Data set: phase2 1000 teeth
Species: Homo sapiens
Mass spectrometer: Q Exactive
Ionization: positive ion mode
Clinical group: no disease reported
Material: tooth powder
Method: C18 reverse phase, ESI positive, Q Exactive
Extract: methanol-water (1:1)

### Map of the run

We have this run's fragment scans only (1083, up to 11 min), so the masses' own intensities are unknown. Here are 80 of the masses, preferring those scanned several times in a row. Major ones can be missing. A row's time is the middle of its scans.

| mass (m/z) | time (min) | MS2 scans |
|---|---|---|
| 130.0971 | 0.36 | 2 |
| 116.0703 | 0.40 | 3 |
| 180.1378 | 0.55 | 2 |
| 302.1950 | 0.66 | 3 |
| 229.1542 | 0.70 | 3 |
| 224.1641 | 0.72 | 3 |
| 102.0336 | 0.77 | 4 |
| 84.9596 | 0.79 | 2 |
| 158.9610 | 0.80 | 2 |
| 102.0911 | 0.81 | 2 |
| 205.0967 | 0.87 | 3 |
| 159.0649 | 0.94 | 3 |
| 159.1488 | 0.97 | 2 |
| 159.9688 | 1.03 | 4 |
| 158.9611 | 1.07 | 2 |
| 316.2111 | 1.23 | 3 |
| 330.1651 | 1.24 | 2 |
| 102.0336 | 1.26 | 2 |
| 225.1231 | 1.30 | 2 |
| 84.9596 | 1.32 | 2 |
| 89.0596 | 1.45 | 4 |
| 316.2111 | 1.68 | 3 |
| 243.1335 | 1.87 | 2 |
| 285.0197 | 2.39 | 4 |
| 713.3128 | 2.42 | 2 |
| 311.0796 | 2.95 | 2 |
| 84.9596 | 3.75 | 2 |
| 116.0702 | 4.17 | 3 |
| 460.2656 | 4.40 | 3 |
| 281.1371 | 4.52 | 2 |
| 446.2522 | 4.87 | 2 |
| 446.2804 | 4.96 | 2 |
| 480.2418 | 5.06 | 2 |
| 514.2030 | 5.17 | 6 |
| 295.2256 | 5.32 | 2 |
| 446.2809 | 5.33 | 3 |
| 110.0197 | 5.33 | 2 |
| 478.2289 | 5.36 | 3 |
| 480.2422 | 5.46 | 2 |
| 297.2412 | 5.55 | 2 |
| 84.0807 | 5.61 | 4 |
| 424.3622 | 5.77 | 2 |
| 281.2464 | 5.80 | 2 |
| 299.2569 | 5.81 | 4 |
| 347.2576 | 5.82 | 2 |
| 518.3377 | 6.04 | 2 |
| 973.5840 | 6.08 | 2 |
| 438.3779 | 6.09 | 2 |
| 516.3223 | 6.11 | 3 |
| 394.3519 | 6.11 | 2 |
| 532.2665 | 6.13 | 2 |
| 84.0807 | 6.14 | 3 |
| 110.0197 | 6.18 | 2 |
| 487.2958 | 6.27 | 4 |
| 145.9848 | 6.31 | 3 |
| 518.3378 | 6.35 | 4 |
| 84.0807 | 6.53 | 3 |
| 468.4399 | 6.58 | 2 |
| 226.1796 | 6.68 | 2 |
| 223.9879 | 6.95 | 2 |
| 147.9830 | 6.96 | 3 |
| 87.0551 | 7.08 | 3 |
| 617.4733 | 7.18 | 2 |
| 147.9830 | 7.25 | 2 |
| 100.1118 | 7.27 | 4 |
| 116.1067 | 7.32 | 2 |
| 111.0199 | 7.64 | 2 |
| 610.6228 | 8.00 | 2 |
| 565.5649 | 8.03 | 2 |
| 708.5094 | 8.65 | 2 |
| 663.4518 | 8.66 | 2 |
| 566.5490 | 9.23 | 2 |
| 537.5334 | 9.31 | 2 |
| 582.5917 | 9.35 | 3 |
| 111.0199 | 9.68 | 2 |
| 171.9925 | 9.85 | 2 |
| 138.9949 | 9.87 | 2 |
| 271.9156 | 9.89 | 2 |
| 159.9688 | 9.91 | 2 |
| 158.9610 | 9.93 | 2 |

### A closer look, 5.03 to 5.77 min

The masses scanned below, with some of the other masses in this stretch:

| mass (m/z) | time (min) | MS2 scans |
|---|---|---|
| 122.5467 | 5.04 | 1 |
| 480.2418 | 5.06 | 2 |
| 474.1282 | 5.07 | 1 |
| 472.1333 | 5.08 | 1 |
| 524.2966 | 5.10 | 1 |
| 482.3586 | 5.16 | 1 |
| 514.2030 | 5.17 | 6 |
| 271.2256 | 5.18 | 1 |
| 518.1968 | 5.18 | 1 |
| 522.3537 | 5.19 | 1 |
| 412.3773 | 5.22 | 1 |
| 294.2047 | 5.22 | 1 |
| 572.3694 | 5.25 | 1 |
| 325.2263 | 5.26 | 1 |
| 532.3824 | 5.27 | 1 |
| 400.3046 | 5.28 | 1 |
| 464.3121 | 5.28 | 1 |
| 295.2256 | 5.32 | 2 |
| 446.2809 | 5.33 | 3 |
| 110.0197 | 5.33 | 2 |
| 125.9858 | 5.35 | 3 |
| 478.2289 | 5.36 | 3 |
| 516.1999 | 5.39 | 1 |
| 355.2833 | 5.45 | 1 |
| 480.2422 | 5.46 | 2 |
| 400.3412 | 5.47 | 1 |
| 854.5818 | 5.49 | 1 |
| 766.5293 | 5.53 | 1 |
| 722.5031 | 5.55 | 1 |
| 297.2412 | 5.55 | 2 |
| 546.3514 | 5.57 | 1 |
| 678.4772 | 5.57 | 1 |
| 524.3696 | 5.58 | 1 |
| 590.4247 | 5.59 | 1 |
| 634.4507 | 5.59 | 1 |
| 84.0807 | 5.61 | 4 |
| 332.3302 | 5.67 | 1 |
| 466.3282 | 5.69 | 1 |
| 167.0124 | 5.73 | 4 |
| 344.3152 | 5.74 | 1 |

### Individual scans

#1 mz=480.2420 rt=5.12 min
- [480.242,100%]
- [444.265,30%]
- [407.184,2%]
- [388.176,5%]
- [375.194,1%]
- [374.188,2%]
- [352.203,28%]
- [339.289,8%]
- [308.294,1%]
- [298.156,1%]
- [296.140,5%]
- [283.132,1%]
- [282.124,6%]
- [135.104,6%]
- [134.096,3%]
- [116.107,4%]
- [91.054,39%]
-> Precursor loses HCl to 444.265. Small ions: 134.096 C9H12N+, 116.107 C6H14NO+, 91.054 C7H7+. Formula: undetermined. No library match.

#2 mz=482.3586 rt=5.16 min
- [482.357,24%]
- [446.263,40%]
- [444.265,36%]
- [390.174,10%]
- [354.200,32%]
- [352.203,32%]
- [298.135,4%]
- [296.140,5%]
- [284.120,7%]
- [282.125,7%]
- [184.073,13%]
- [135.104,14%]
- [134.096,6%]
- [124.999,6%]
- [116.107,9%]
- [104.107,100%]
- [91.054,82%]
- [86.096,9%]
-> Likely formula C24H52NO6P ([M+H]+, ion C24H53NO6P+). Likely class: Glycerophospholipids.
Peak formulas, by exact mass:
  482.357 C24H53NO6P+ (precursor)
  184.073 C5H15NO4P+
  135.104 C9H13N+•
  134.096 C9H12N+
  124.999 C2H6O4P+
  116.107 C6H14NO+
  104.107 C5H14NO+
  91.054 C7H7+
  86.096 C5H12N+

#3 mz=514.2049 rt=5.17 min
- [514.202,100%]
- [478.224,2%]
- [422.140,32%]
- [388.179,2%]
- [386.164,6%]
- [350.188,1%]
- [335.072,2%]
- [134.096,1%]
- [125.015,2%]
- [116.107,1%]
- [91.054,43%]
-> Small ions: 91.054 C7H7+. Tentative formulas, best first: C20H37NO12P+ 0.09. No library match.

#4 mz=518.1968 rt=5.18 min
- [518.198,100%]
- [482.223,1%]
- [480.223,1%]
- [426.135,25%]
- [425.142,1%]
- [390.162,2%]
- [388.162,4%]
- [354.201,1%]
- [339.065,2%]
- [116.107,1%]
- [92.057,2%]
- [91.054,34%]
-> Tentative formulas, best first: C21H32N3O12+ 0.57. The first would be C21H31N3O12 as [M+H]+. If C21H32N3O12+: fragments: 426.135 C14H24N3O12+, 339.065 C10H15N2O11+, 91.054 C7H7+. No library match.

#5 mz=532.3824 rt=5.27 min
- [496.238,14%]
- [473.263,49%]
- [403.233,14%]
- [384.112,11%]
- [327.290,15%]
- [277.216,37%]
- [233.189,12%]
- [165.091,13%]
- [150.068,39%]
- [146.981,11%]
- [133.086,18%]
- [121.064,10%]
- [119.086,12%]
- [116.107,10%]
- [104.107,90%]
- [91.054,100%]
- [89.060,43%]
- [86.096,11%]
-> Tentative composition C28H54NO8+. Likely class: Benzene and substituted derivatives.
Peak formulas, by exact mass:
  403.233 C20H35O8+
  277.216 C18H29O2+
  233.189 C16H25O+
  165.091 C10H13O2+
  150.068 C9H10O2+•
  121.064 C8H9O+
  119.086 C9H11+
  91.054 C7H7+

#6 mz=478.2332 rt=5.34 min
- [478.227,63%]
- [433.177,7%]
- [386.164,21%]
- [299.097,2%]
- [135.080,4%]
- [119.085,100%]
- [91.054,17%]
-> Small ions: 119.085 C9H11+, 91.054 C7H7+. Formula: undetermined. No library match.

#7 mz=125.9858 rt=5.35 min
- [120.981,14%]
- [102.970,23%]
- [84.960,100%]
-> Probably not a sample metabolite as such: calcium adduct ion, CaC3H4NO2+.

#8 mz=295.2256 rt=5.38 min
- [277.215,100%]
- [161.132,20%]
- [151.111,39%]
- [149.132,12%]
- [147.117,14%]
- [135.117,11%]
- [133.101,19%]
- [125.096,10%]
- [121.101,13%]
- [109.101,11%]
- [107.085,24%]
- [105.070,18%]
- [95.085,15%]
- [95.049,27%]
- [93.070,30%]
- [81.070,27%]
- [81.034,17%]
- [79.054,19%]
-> A weak lead: FA 18:3;O, C18H30O3, [M+H]+.
Peak formulas, by exact mass:
  277.215 C18H29O2+ loss of H2O
  161.132 C12H17+
  151.111 C10H15O+
  149.132 C11H17+
  147.117 C11H15+
  135.117 C10H15+
  133.101 C10H13+
  125.096 C8H13O+
  121.101 C9H13+
  109.101 C8H13+
  107.085 C8H11+
  105.070 C8H9+
  95.085 C7H11+
  95.049 C6H7O+
  93.070 C7H9+
  81.070 C6H9+
  81.034 C5H5O+
  79.054 C6H7+

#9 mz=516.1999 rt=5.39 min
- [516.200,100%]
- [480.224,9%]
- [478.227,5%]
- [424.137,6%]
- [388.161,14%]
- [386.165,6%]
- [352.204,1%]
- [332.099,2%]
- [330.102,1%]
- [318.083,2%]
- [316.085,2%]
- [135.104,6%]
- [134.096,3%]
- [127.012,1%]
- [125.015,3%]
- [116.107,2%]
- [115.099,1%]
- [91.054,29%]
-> Precursor loses HCl to 480.224. Small ions: 134.096 C9H12N+, 116.107 C6H14NO+, 91.054 C7H7+. Formula: undetermined. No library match.

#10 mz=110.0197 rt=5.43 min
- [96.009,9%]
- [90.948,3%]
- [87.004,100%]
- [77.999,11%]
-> Likely inorganic or metal-containing ion. A better scan would help confirm this.

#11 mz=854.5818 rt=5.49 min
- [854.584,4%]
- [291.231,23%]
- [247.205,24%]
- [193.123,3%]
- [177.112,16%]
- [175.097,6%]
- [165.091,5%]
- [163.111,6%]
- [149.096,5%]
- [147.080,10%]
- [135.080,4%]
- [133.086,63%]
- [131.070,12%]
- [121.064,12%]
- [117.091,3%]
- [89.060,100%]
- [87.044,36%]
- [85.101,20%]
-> Tentatively CCCCCCCCCc1ccc(OCCOCCOCCOCCOCCOCCOCCOCCOCCOCCOCCOCCOCCOCCO)cc1 or a related isomer (C43H80O15, [M+NH4]+).
Possible structures for C43H80O15 [M+NH4]+ (probability):
  33% CCCCCCCCCc1ccc(OCCOCCOCCOCCOCCOCCOCCOCCOCCOCCOCCOCCOCCOCCO)cc1
  6% CCC(C)CCC(CC)c1ccc(OCCOCCOCCOCCOCCOCCOCCOCCOCCOCCOCCOCCOCCOCCO)cc1
  4% CCCCCCC(C)(C)c1ccc(OCCOCCOCCOCCOCCOCCOCCOCCOCCOCCOCCOCCOCCOCCO)cc1
  57% something else
Peak formulas, by exact mass:
  854.584 C43H84NO15+ (precursor)
  291.231 C19H31O2+
  247.205 C17H27O+
  177.112 C8H17O4+
  175.097 C8H15O4+
  165.091 C10H13O2+
  163.111 C11H15O+
  149.096 C10H13O+
  147.080 C10H11O+
  135.080 C9H11O+
  133.086 C6H13O3+
  131.070 C6H11O3+
  121.064 C8H9O+
  89.060 C4H9O2+
  87.044 C4H7O2+
  85.101 C6H13+

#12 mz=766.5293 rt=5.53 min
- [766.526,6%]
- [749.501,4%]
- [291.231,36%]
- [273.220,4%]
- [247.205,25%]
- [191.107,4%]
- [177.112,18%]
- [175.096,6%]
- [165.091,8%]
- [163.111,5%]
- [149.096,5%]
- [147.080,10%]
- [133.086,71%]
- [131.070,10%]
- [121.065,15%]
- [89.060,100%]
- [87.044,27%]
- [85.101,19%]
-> Tentatively CCCCCCCCCc1ccc(OCCOCCOCCOCCOCCOCCOCCOCCOCCOCCOCCOCCO)cc1 or a related isomer (C39H72O13, [M+NH4]+).
Possible structures for C39H72O13 [M+NH4]+ (probability):
  33% CCCCCCCCCc1ccc(OCCOCCOCCOCCOCCOCCOCCOCCOCCOCCOCCOCCO)cc1
  4% CCCCCCC(C)(C)c1ccc(OCCOCCOCCOCCOCCOCCOCCOCCOCCOCCOCCOCCO)cc1
  63% something else
Peak formulas, by exact mass:
  766.526 C39H76NO13+ (precursor)
  749.501 C39H73O13+ loss of NH3
  291.231 C19H31O2+
  273.220 C19H29O+
  247.205 C17H27O+
  191.107 C12H15O2+
  177.112 C8H17O4+
  175.096 C8H15O4+
  165.091 C10H13O2+
  163.111 C11H15O+
  149.096 C10H13O+
  147.080 C10H11O+
  133.086 C6H13O3+
  131.070 C6H11O3+
  121.065 C8H9O+
  89.060 C4H9O2+
  87.044 C4H7O2+
  85.101 C6H13+

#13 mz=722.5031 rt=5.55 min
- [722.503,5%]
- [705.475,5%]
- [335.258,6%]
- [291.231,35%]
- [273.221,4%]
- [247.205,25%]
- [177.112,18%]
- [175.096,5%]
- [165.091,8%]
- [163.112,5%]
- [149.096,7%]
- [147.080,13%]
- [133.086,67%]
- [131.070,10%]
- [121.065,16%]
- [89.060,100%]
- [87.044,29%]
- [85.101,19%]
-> Tentatively CCCCCCCCCc1ccc(OCCOCCOCCOCCOCCOCCOCCOCCOCCOCCOCCO)cc1 or a related isomer (C37H68O12, [M+NH4]+). Likely class: Phenol ethers.
Possible structures for C37H68O12 [M+NH4]+ (probability):
  37% CCCCCCCCCc1ccc(OCCOCCOCCOCCOCCOCCOCCOCCOCCOCCOCCO)cc1
  11% CCCCCCC(C)(C)c1ccc(OCCOCCOCCOCCOCCOCCOCCOCCOCCOCCOCCO)cc1
  6% CCC(C)CCC(CC)c1ccc(OCCOCCOCCOCCOCCOCCOCCOCCOCCOCCOCCO)cc1
  46% something else
Peak formulas, by exact mass:
  722.503 C37H72NO12+ (precursor)
  705.475 C37H69O12+ loss of NH3
  335.258 C21H35O3+
  291.231 C19H31O2+
  247.205 C17H27O+
  177.112 C8H17O4+
  175.096 C8H15O4+
  165.091 C10H13O2+
  163.112 C11H15O+
  149.096 C10H13O+
  147.080 C10H11O+
  133.086 C6H13O3+
  131.070 C6H11O3+
  121.065 C8H9O+
  89.060 C4H9O2+
  87.044 C4H7O2+
  85.101 C6H13+

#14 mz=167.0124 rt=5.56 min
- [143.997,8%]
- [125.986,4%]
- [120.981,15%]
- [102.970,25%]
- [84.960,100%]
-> Likely inorganic or metal-containing ion.

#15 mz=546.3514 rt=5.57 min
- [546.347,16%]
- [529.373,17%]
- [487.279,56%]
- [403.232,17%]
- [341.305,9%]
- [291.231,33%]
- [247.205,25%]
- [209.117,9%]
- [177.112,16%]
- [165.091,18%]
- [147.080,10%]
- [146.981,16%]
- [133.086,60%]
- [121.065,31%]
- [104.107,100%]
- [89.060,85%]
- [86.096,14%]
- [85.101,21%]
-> A weak lead: LPC 18:0, C26H54NO7P, [M+Na]+.
Peak formulas, by exact mass:
  546.347 C26H54NNaO7P+ (precursor)
  487.279 C23H45NaO7P+ loss of C3H9N
  341.305 C21H41O3+
  291.231 C19H31O2+
  247.205 C17H27O+
  209.117 C12H17O3+
  165.091 C10H13O2+
  147.080 C10H11O+
  146.981 C2H5NaO4P+
  121.065 C8H9O+
  104.107 C5H14NO+
  86.096 C5H12N+
  85.101 C6H13+

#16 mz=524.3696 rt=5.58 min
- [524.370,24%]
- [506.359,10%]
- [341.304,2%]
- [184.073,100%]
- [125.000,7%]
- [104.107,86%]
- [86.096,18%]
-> Comes out with scan 15, and the two masses fit one molecule, C26H54NO7P, as [M+Na]+ there and [M+H]+ here. Fragments are those of a lysophosphatidylcholine. Mass fits LPC 18:0, C26H54NO7P, as [M+H]+.
Peak formulas, by exact mass:
  524.370 C26H55NO7P+ (precursor)
  506.359 C26H53NO6P+ loss of H2O
  184.073 C5H15NO4P+
  125.000 C2H6O4P+
  104.107 C5H14NO+
  86.096 C5H12N+

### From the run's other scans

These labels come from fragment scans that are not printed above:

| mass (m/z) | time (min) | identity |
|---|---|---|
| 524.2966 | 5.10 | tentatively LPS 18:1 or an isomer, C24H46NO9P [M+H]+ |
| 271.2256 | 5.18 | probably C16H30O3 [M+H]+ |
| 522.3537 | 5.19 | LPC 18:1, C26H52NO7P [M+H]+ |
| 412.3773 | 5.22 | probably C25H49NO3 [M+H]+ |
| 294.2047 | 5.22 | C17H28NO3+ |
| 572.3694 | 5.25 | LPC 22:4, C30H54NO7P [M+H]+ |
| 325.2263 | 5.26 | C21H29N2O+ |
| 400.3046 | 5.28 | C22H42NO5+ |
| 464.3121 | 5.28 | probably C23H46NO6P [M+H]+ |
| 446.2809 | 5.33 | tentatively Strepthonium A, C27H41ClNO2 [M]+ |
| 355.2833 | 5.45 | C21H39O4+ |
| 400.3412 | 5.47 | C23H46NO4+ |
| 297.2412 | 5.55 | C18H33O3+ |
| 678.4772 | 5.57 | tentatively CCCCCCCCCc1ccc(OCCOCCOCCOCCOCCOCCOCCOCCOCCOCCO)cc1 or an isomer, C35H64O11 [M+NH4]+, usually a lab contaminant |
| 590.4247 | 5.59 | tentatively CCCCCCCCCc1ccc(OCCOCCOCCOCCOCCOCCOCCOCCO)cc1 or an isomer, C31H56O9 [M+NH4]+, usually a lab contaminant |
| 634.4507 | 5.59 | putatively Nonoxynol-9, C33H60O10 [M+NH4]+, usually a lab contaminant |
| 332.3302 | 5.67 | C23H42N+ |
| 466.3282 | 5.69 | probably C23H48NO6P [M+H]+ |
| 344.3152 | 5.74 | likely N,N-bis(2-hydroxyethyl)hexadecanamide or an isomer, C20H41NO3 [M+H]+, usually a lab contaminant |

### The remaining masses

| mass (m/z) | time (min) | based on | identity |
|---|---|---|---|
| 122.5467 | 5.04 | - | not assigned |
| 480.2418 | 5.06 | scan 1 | not assigned |
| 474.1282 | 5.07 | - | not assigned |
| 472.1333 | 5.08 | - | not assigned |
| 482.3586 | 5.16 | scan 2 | probably C24H52NO6P [M+H]+ |
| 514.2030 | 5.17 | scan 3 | not assigned |
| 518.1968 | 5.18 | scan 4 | not assigned |
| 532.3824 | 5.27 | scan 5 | tentatively C28H54NO8+ |
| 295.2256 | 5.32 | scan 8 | tentatively FA 18:3;O, C18H30O3 [M+H]+ |
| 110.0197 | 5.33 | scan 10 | probably an inorganic or metal-containing ion |
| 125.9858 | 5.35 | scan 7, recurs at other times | probably a calcium adduct ion (perhaps background, or a peak's tail) |
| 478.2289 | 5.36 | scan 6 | not assigned |
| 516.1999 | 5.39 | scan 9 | not assigned |
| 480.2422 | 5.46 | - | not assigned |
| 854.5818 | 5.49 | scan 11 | tentatively CCCCCCCCCc1ccc(OCCOCCOCCOCCOCCOCCOCCOCCOCCOCCOCCOCCOCCOCCO)cc1 or an isomer, C43H80O15 [M+NH4]+, usually a lab contaminant |
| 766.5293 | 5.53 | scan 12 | tentatively CCCCCCCCCc1ccc(OCCOCCOCCOCCOCCOCCOCCOCCOCCOCCOCCOCCO)cc1 or an isomer, C39H72O13 [M+NH4]+, usually a lab contaminant |
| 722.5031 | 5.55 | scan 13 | tentatively CCCCCCCCCc1ccc(OCCOCCOCCOCCOCCOCCOCCOCCOCCOCCOCCO)cc1 or an isomer, C37H68O12 [M+NH4]+, usually a lab contaminant |
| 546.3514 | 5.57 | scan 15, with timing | probably [M+Na]+ of the molecule that gives 524.3696 (LPC 18:0) |
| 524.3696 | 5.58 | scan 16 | LPC 18:0, C26H54NO7P [M+H]+ |
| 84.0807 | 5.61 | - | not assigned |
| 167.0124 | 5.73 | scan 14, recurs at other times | probably an inorganic or metal-containing ion (perhaps background, or a peak's tail) |

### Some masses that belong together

- At 5.58 min, 2 masses probably come from one molecule, LPC 18:0 (C26H54NO7P): 524.3696 [M+H]+ and 546.3514 [M+Na]+.